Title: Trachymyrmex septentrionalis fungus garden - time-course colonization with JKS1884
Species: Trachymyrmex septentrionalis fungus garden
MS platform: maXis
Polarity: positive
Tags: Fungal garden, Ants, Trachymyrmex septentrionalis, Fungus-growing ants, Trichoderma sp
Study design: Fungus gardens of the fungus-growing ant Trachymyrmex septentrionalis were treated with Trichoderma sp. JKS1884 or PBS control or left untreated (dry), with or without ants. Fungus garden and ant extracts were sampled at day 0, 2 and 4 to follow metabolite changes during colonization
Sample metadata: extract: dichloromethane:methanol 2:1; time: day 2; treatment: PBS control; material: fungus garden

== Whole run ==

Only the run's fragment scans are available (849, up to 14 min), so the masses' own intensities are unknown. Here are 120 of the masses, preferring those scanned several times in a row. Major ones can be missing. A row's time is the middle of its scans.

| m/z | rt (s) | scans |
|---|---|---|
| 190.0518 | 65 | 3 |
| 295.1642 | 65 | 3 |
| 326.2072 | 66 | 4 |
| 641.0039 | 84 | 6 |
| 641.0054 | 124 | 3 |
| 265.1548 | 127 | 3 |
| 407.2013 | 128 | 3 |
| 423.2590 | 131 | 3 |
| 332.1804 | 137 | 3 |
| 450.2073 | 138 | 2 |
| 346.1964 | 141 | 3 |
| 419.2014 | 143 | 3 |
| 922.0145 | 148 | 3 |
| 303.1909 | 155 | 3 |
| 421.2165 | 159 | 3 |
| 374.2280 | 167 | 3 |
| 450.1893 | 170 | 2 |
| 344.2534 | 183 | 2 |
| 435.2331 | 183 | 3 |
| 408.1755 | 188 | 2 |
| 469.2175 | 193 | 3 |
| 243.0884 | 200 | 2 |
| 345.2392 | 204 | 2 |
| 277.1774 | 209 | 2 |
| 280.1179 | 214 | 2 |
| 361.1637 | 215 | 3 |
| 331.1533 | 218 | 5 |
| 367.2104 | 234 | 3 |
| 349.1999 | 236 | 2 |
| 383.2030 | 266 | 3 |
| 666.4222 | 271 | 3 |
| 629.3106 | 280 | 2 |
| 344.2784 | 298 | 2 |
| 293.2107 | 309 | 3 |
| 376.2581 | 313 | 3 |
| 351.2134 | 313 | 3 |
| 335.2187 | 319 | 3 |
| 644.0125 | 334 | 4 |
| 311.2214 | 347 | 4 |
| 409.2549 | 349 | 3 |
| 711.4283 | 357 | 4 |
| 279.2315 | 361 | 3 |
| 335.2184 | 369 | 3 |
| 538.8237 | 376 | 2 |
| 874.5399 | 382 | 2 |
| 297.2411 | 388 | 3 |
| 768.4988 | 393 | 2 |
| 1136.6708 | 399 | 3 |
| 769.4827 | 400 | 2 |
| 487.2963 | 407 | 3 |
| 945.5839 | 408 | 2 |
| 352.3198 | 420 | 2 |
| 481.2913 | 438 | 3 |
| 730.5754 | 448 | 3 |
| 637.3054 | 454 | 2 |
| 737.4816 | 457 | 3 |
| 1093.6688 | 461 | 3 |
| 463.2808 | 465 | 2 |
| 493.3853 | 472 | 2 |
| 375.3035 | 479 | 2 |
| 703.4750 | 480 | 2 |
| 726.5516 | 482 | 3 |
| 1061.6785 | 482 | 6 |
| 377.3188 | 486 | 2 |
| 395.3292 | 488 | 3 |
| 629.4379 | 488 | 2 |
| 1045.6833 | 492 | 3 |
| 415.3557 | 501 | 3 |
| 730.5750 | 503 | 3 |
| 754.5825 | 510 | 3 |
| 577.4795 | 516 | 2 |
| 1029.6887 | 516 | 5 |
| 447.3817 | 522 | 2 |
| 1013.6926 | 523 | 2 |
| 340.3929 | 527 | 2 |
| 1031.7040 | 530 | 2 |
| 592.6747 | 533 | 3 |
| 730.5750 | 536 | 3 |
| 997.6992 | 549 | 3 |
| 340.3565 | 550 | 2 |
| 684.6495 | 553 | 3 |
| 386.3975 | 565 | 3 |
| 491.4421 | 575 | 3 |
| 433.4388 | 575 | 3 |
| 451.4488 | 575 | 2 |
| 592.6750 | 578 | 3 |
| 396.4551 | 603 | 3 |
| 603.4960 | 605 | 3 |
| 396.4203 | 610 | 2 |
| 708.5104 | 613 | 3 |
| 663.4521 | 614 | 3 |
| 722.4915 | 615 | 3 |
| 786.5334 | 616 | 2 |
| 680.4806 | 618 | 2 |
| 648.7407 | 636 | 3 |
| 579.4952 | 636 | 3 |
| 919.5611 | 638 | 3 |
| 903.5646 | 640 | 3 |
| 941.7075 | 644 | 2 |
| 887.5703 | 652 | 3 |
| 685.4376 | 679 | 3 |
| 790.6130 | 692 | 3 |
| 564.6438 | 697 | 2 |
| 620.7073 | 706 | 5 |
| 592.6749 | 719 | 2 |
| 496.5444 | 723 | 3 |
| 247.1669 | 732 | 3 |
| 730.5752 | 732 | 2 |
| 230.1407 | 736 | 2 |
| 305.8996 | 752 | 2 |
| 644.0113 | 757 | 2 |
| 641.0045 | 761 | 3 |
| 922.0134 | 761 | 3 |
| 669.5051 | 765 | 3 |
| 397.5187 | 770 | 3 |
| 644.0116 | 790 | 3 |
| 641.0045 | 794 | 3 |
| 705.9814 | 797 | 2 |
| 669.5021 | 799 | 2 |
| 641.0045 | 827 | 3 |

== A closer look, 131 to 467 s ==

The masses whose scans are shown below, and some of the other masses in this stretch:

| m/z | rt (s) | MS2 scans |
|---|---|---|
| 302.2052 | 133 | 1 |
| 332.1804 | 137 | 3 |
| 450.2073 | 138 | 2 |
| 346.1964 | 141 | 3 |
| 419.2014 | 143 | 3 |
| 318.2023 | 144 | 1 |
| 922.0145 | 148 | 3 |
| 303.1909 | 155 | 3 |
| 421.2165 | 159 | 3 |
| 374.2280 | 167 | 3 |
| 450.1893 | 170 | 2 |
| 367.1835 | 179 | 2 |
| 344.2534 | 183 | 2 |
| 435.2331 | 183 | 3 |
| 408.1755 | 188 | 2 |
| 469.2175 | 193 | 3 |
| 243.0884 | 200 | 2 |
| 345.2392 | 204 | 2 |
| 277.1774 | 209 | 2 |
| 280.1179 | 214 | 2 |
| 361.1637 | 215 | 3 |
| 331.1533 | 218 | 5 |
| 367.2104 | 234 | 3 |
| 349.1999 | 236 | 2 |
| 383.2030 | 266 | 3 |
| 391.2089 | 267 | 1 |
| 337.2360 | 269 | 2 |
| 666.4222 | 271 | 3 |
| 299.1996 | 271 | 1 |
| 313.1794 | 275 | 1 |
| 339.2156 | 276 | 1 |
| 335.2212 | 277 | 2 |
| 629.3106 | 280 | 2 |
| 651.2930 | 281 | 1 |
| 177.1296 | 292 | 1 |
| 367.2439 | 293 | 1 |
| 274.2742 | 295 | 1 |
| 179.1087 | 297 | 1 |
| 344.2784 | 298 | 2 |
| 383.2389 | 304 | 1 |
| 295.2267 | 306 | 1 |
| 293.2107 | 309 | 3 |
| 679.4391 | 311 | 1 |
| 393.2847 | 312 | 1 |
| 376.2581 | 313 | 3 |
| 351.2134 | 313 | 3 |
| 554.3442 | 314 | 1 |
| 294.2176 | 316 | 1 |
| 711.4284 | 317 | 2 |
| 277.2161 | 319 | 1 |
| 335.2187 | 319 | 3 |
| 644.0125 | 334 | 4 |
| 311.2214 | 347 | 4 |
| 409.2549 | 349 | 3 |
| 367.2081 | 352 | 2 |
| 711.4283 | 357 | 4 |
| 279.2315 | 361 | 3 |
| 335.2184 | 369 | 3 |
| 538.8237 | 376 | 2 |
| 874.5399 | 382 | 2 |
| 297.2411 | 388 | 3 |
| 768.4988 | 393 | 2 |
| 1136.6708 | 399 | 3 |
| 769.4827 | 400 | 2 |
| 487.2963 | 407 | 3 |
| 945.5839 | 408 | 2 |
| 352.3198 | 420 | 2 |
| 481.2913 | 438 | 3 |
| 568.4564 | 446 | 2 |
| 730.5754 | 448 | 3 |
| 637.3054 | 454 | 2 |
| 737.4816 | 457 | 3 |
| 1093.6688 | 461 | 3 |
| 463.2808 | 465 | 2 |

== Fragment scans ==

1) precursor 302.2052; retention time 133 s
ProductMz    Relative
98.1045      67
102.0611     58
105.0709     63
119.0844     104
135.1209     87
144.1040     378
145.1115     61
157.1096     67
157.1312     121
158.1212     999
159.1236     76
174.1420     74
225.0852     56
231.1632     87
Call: Tentative composition C14H28N3O4+. This scan alone may not settle the call. Much of the strong signal is not assigned to this ion.

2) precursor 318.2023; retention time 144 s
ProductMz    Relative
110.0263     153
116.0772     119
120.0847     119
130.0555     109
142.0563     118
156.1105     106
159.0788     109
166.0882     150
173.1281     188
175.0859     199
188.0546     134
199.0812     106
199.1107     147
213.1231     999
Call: Formula: undetermined. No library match.

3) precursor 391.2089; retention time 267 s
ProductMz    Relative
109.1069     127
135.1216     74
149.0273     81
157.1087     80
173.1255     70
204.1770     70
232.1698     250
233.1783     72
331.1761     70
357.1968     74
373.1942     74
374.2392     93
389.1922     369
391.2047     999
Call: Small ions: 157.1087 C6H13N4O+. Formula: undetermined. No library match.

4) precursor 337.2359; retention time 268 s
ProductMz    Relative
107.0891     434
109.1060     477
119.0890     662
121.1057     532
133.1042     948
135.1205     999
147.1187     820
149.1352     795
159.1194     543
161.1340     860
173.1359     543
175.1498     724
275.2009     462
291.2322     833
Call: The ion is C20H33O4+. This scan alone may not settle the call. Much of the strong signal is not assigned to this ion.

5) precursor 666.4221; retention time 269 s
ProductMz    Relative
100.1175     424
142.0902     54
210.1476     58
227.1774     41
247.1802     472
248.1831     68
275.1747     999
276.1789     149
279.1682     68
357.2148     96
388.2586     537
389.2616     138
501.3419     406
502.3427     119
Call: Likely formula C37H55N5O6 ([M+H]+, ion C37H56N5O6+). Estimated probability 0.81. Likely class: Carboxylic acids and derivatives.
Assigned peaks: 227.1774 = C12H23N2O2+; 279.1682 = C10H23N4O5+; 357.2148 = C16H29N4O5+; 388.2586 = C17H34N5O5+; 501.3419 = C34H45O3+

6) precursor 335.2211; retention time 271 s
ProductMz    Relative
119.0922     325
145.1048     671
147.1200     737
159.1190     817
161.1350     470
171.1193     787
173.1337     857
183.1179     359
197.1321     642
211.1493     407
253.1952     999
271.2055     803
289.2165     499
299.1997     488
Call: The ion is C20H31O4+. This ion alone may not settle the call. Much of the strong signal is not assigned to this ion.

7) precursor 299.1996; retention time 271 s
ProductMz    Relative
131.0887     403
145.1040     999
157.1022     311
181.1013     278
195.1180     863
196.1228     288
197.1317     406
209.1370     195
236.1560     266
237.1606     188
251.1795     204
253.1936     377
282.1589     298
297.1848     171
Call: The ion is C20H27O2+.

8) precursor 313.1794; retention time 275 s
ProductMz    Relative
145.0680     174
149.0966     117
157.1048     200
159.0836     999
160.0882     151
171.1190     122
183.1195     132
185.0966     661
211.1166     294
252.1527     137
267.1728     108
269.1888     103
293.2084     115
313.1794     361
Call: Tentative composition C20H25O3+. This scan alone may not settle the call. Much of the strong signal is not assigned to this ion.

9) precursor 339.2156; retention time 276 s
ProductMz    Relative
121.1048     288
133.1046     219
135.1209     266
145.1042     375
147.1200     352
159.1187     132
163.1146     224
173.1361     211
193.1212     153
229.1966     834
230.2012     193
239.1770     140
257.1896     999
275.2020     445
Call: The ion is C19H31O5+. This scan alone may not settle the call.

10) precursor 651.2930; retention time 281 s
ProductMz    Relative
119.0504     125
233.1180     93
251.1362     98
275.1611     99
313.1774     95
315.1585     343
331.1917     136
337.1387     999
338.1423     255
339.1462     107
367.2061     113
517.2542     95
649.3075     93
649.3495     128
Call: The ion is C38H44NaO8+. This ion alone may not settle the call.

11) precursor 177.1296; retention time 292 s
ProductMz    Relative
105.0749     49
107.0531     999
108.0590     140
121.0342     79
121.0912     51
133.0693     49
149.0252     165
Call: Ranked ion formulas (unconfirmed): C9H21OS+ 0.29. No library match.

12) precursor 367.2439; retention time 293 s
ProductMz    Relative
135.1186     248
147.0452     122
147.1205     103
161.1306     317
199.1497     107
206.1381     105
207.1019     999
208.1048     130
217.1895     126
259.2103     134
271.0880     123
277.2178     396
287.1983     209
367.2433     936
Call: Small ions: 135.1186 C10H15+. Formula: undetermined. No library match.

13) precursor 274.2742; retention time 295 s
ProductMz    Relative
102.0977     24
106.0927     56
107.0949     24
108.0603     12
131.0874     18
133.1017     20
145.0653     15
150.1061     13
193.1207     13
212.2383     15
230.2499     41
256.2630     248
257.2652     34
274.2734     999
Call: Tentative composition C16H36NO2+.

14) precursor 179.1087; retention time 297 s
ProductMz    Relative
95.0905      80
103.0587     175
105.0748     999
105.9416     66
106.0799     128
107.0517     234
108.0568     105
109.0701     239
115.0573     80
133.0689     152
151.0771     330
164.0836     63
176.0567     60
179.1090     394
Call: Losses from the precursor: C2H6O to 133.0689. Small ions: 151.0771 C9H11O2+. Formula: undetermined. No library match.

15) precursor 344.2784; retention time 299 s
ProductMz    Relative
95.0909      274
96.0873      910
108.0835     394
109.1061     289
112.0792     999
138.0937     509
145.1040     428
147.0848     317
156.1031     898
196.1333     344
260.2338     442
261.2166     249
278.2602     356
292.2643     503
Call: Tentative composition C19H38NO4+. Much of the strong signal is not assigned to this ion.

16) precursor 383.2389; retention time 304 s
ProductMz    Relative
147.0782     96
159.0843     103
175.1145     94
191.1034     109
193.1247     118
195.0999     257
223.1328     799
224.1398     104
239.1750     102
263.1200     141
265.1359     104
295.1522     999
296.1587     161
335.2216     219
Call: Formula: undetermined. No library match.

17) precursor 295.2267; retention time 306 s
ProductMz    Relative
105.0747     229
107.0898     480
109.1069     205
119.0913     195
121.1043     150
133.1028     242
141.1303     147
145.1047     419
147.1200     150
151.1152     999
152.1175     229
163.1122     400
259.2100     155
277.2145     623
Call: The ion is C18H31O3+. This scan alone may not settle the call. Much of the strong signal is not assigned to this ion.

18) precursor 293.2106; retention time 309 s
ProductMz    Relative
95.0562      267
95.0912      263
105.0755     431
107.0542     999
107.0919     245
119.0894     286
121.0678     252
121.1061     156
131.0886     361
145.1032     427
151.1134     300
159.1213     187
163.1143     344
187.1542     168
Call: The ion is C18H29O3+. This scan alone may not settle the call. Much of the strong signal is not assigned to this ion.

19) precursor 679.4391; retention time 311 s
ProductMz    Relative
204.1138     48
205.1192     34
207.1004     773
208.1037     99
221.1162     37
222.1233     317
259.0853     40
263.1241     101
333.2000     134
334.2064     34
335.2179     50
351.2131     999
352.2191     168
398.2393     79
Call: Tentative composition C36H64NaO10+. Estimated probability 0.71.
Assigned peaks: 207.1004 = C10H16NaO3+; 351.2131 = C27H27+

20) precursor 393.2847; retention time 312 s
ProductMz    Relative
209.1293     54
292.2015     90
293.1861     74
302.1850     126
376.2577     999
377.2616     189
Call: The ion is C21H37N4O3+. This ion alone may not settle the call.

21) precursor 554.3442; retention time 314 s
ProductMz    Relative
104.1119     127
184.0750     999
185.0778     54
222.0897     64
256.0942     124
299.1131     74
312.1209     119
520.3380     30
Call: Likely formula C26H52NO9P ([M+H]+, ion C26H53NO9P+). Estimated probability 0.98. Likely class: Glycerophospholipids.
Assigned peaks: 184.0750 = C5H15NO4P+; 222.0897 = C8H17NO4P+; 256.0942 = C8H19NO6P+; 312.1209 = C11H23NO7P+
Candidates for C26H52NO9P [M+H]+, with the chance of each: CC(=O)OC(COCCCCCCCCCCCCCCCC(=O)O)COP(=O)([O-])OCC[N+](C)(C)C: 24%; CCCCCCCCC1OC1CCCCCCCC(=O)OCC(COP(=O)([O-])OCC[N+](C)(C)C)OO (in silico): 5%; something else: 71%

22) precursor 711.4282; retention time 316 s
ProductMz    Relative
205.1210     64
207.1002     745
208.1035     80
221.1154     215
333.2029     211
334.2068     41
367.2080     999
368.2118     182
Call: Tentative composition C36H64NaO12+. Estimated probability 0.63.
Assigned peaks: 205.1210 = C11H18NaO2+; 207.1002 = C10H16NaO3+; 221.1154 = C11H18NaO3+; 367.2080 = C27H27O+

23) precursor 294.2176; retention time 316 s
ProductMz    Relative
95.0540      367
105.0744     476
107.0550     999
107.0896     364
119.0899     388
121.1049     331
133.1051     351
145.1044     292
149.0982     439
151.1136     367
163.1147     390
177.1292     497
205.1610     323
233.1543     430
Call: Small ions: 151.1136 C10H15O+. Formula: undetermined. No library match.

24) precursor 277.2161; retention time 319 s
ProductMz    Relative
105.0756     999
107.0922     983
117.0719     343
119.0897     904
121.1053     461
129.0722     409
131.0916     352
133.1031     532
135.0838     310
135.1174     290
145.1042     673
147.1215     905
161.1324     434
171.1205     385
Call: The ion is C18H29O2+. This scan alone may not settle the call. Much of the strong signal is not assigned to this ion.

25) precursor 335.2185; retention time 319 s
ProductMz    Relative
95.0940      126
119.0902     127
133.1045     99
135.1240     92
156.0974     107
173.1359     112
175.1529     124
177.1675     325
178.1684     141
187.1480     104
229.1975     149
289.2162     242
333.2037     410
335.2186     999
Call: Likely formula C18H32O4 ([M+Na]+, ion C18H32NaO4+).

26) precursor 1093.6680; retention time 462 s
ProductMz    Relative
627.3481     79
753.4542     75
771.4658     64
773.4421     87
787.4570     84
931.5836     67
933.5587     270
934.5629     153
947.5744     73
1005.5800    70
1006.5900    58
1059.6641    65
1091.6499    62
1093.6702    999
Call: Tentatively the lipid PI 52:10 (C61H99O13P, [M+Na]+). This ion alone may not settle the call. Estimated probability 0.53.
Assigned peaks: 931.5836 = C54H85NaO9P+; 933.5587 = C51H82O13P+; 947.5744 = C52H84O13P+; 1006.5900 = C56H88NaO12P+•; 1093.6702 = C61H99NaO13P+ precursor

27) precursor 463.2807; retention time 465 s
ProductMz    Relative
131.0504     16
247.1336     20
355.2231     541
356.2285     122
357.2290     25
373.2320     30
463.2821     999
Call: Tentative composition C28H40NaO4+. This scan alone may not settle the call.

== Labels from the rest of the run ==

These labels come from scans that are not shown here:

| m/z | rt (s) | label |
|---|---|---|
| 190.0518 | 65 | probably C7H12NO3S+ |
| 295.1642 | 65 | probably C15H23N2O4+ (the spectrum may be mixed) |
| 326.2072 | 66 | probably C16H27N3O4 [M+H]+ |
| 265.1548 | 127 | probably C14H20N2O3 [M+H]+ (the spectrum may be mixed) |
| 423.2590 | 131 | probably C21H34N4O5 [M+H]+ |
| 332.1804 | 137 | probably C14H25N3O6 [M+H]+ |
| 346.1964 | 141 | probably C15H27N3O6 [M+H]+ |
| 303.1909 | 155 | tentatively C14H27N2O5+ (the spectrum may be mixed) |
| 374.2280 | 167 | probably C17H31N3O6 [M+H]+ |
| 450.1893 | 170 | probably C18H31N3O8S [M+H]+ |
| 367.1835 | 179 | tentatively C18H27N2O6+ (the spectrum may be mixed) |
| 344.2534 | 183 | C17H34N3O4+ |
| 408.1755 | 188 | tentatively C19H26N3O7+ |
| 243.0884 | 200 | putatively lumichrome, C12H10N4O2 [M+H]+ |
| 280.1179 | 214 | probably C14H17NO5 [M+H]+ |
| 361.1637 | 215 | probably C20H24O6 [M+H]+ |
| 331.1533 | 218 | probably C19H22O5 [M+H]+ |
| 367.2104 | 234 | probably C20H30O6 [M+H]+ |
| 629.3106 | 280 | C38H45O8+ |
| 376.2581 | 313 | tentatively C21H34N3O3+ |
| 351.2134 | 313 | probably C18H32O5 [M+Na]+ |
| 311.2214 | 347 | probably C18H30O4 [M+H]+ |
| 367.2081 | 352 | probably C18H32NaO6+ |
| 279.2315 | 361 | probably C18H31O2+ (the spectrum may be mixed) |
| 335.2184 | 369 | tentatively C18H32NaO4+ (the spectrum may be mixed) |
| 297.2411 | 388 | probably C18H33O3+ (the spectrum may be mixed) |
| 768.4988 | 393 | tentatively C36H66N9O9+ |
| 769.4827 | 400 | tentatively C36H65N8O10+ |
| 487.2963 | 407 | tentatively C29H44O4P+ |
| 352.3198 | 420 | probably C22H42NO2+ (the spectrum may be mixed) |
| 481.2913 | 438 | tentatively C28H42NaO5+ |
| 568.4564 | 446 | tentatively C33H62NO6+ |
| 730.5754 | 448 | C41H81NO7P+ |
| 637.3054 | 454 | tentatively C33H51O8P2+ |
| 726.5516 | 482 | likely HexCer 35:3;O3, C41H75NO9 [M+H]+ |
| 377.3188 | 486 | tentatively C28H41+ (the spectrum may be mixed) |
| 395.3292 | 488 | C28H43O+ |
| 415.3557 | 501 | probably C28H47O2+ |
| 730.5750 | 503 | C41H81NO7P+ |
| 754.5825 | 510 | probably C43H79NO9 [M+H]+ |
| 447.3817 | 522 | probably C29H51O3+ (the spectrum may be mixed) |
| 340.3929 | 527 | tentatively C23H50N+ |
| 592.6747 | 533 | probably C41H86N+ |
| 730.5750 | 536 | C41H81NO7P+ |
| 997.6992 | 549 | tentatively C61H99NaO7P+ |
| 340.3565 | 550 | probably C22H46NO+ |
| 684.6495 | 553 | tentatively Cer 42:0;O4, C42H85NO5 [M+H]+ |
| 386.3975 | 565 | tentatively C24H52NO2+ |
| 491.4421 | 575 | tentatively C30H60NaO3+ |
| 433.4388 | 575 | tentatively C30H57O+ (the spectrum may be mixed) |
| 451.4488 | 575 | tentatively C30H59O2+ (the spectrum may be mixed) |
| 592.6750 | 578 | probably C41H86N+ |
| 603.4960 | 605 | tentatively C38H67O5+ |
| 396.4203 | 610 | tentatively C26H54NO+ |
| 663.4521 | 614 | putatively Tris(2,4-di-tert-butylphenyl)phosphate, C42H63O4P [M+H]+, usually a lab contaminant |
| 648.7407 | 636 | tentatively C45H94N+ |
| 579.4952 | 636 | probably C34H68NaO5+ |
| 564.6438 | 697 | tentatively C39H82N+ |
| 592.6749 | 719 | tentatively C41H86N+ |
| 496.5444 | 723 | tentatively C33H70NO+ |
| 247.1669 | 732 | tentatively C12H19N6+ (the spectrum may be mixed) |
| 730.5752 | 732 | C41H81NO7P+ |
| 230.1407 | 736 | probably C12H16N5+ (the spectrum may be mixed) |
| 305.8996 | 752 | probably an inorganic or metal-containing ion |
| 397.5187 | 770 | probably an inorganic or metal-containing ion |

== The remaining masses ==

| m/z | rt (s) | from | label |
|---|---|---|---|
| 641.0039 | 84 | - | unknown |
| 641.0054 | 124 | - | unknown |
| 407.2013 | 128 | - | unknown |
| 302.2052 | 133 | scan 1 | tentatively C14H28N3O4+ (the spectrum may be mixed) |
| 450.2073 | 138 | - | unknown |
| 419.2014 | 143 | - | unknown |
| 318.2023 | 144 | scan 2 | unknown |
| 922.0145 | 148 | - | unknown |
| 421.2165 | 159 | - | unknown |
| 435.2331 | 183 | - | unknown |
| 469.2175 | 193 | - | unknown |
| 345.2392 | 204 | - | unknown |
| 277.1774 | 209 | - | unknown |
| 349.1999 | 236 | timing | probably [M+H-H2O]+ of the molecule that gives 367.2104 (C20H30O6) |
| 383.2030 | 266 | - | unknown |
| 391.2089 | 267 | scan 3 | unknown |
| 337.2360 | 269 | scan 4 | probably C20H33O4+ (the spectrum may be mixed) |
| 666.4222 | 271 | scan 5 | probably C37H55N5O6 [M+H]+ |
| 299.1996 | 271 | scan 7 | probably C20H27O2+ |
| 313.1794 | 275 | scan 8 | tentatively C20H25O3+ (the spectrum may be mixed) |
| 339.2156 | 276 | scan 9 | probably C19H31O5+ |
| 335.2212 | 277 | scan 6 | probably C20H31O4+ (the spectrum may be mixed) |
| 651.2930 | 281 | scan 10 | probably C38H44NaO8+ |
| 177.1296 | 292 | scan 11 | unknown |
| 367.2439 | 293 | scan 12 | unknown |
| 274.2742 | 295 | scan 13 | tentatively C16H36NO2+ |
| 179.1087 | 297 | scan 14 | unknown |
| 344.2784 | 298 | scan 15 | tentatively C19H38NO4+ (the spectrum may be mixed) |
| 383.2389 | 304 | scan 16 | unknown |
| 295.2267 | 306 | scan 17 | probably C18H31O3+ (the spectrum may be mixed) |
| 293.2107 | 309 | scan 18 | probably C18H29O3+ (the spectrum may be mixed) |
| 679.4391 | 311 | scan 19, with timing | probably [2M+Na]+ of the molecule that gives 351.2134 (C18H32O5) |
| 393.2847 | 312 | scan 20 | probably C21H37N4O3+ |
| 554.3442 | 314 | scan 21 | probably C26H52NO9P [M+H]+ |
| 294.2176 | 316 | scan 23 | unknown |
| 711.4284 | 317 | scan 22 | tentatively C36H64NaO12+ |
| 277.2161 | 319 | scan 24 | probably C18H29O2+ (the spectrum may be mixed) |
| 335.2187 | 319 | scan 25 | probably C18H32O4 [M+Na]+ |
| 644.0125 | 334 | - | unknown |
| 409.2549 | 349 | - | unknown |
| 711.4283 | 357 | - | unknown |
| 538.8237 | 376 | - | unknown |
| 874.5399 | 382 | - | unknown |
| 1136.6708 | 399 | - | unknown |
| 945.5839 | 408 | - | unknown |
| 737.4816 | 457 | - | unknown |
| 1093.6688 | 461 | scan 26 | tentatively PI 52:10, C61H99O13P [M+Na]+ |
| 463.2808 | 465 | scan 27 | tentatively C28H40NaO4+ |
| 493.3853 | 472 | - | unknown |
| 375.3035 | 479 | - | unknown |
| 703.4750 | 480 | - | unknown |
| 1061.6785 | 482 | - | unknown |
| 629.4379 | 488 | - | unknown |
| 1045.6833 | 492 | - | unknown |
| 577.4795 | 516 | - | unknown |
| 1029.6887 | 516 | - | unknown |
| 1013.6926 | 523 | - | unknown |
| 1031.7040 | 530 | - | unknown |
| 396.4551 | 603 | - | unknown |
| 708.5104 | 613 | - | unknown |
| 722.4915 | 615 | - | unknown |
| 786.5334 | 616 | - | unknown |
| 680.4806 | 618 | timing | probably [M+NH4]+ of the molecule that gives 663.4521 (putatively Tris(2,4-di-tert-butylphenyl)phosphate), usually a lab contaminant |
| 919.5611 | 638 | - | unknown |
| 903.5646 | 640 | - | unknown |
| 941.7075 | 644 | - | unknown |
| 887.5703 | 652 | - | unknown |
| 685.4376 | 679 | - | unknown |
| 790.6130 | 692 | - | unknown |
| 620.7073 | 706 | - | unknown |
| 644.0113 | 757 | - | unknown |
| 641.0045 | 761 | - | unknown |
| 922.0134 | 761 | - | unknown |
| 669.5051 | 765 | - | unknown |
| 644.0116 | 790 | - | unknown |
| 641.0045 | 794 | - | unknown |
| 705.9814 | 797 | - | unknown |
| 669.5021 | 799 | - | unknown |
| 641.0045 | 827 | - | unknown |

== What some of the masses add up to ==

- At 234 s, 2 masses probably come from one molecule, C20H30O6: 367.2104 [M+H]+ and 349.1999 [M+H-H2O]+.
- At 313 s, 2 masses probably come from one molecule, C18H32O5: 351.2134 [M+Na]+ and 679.4391 [2M+Na]+.
- At 614 s, 2 masses probably come from one molecule, putatively Tris(2,4-di-tert-butylphenyl)phosphate (C42H63O4P), usually a lab contaminant: 663.4521 [M+H]+ and 680.4806 [M+NH4]+.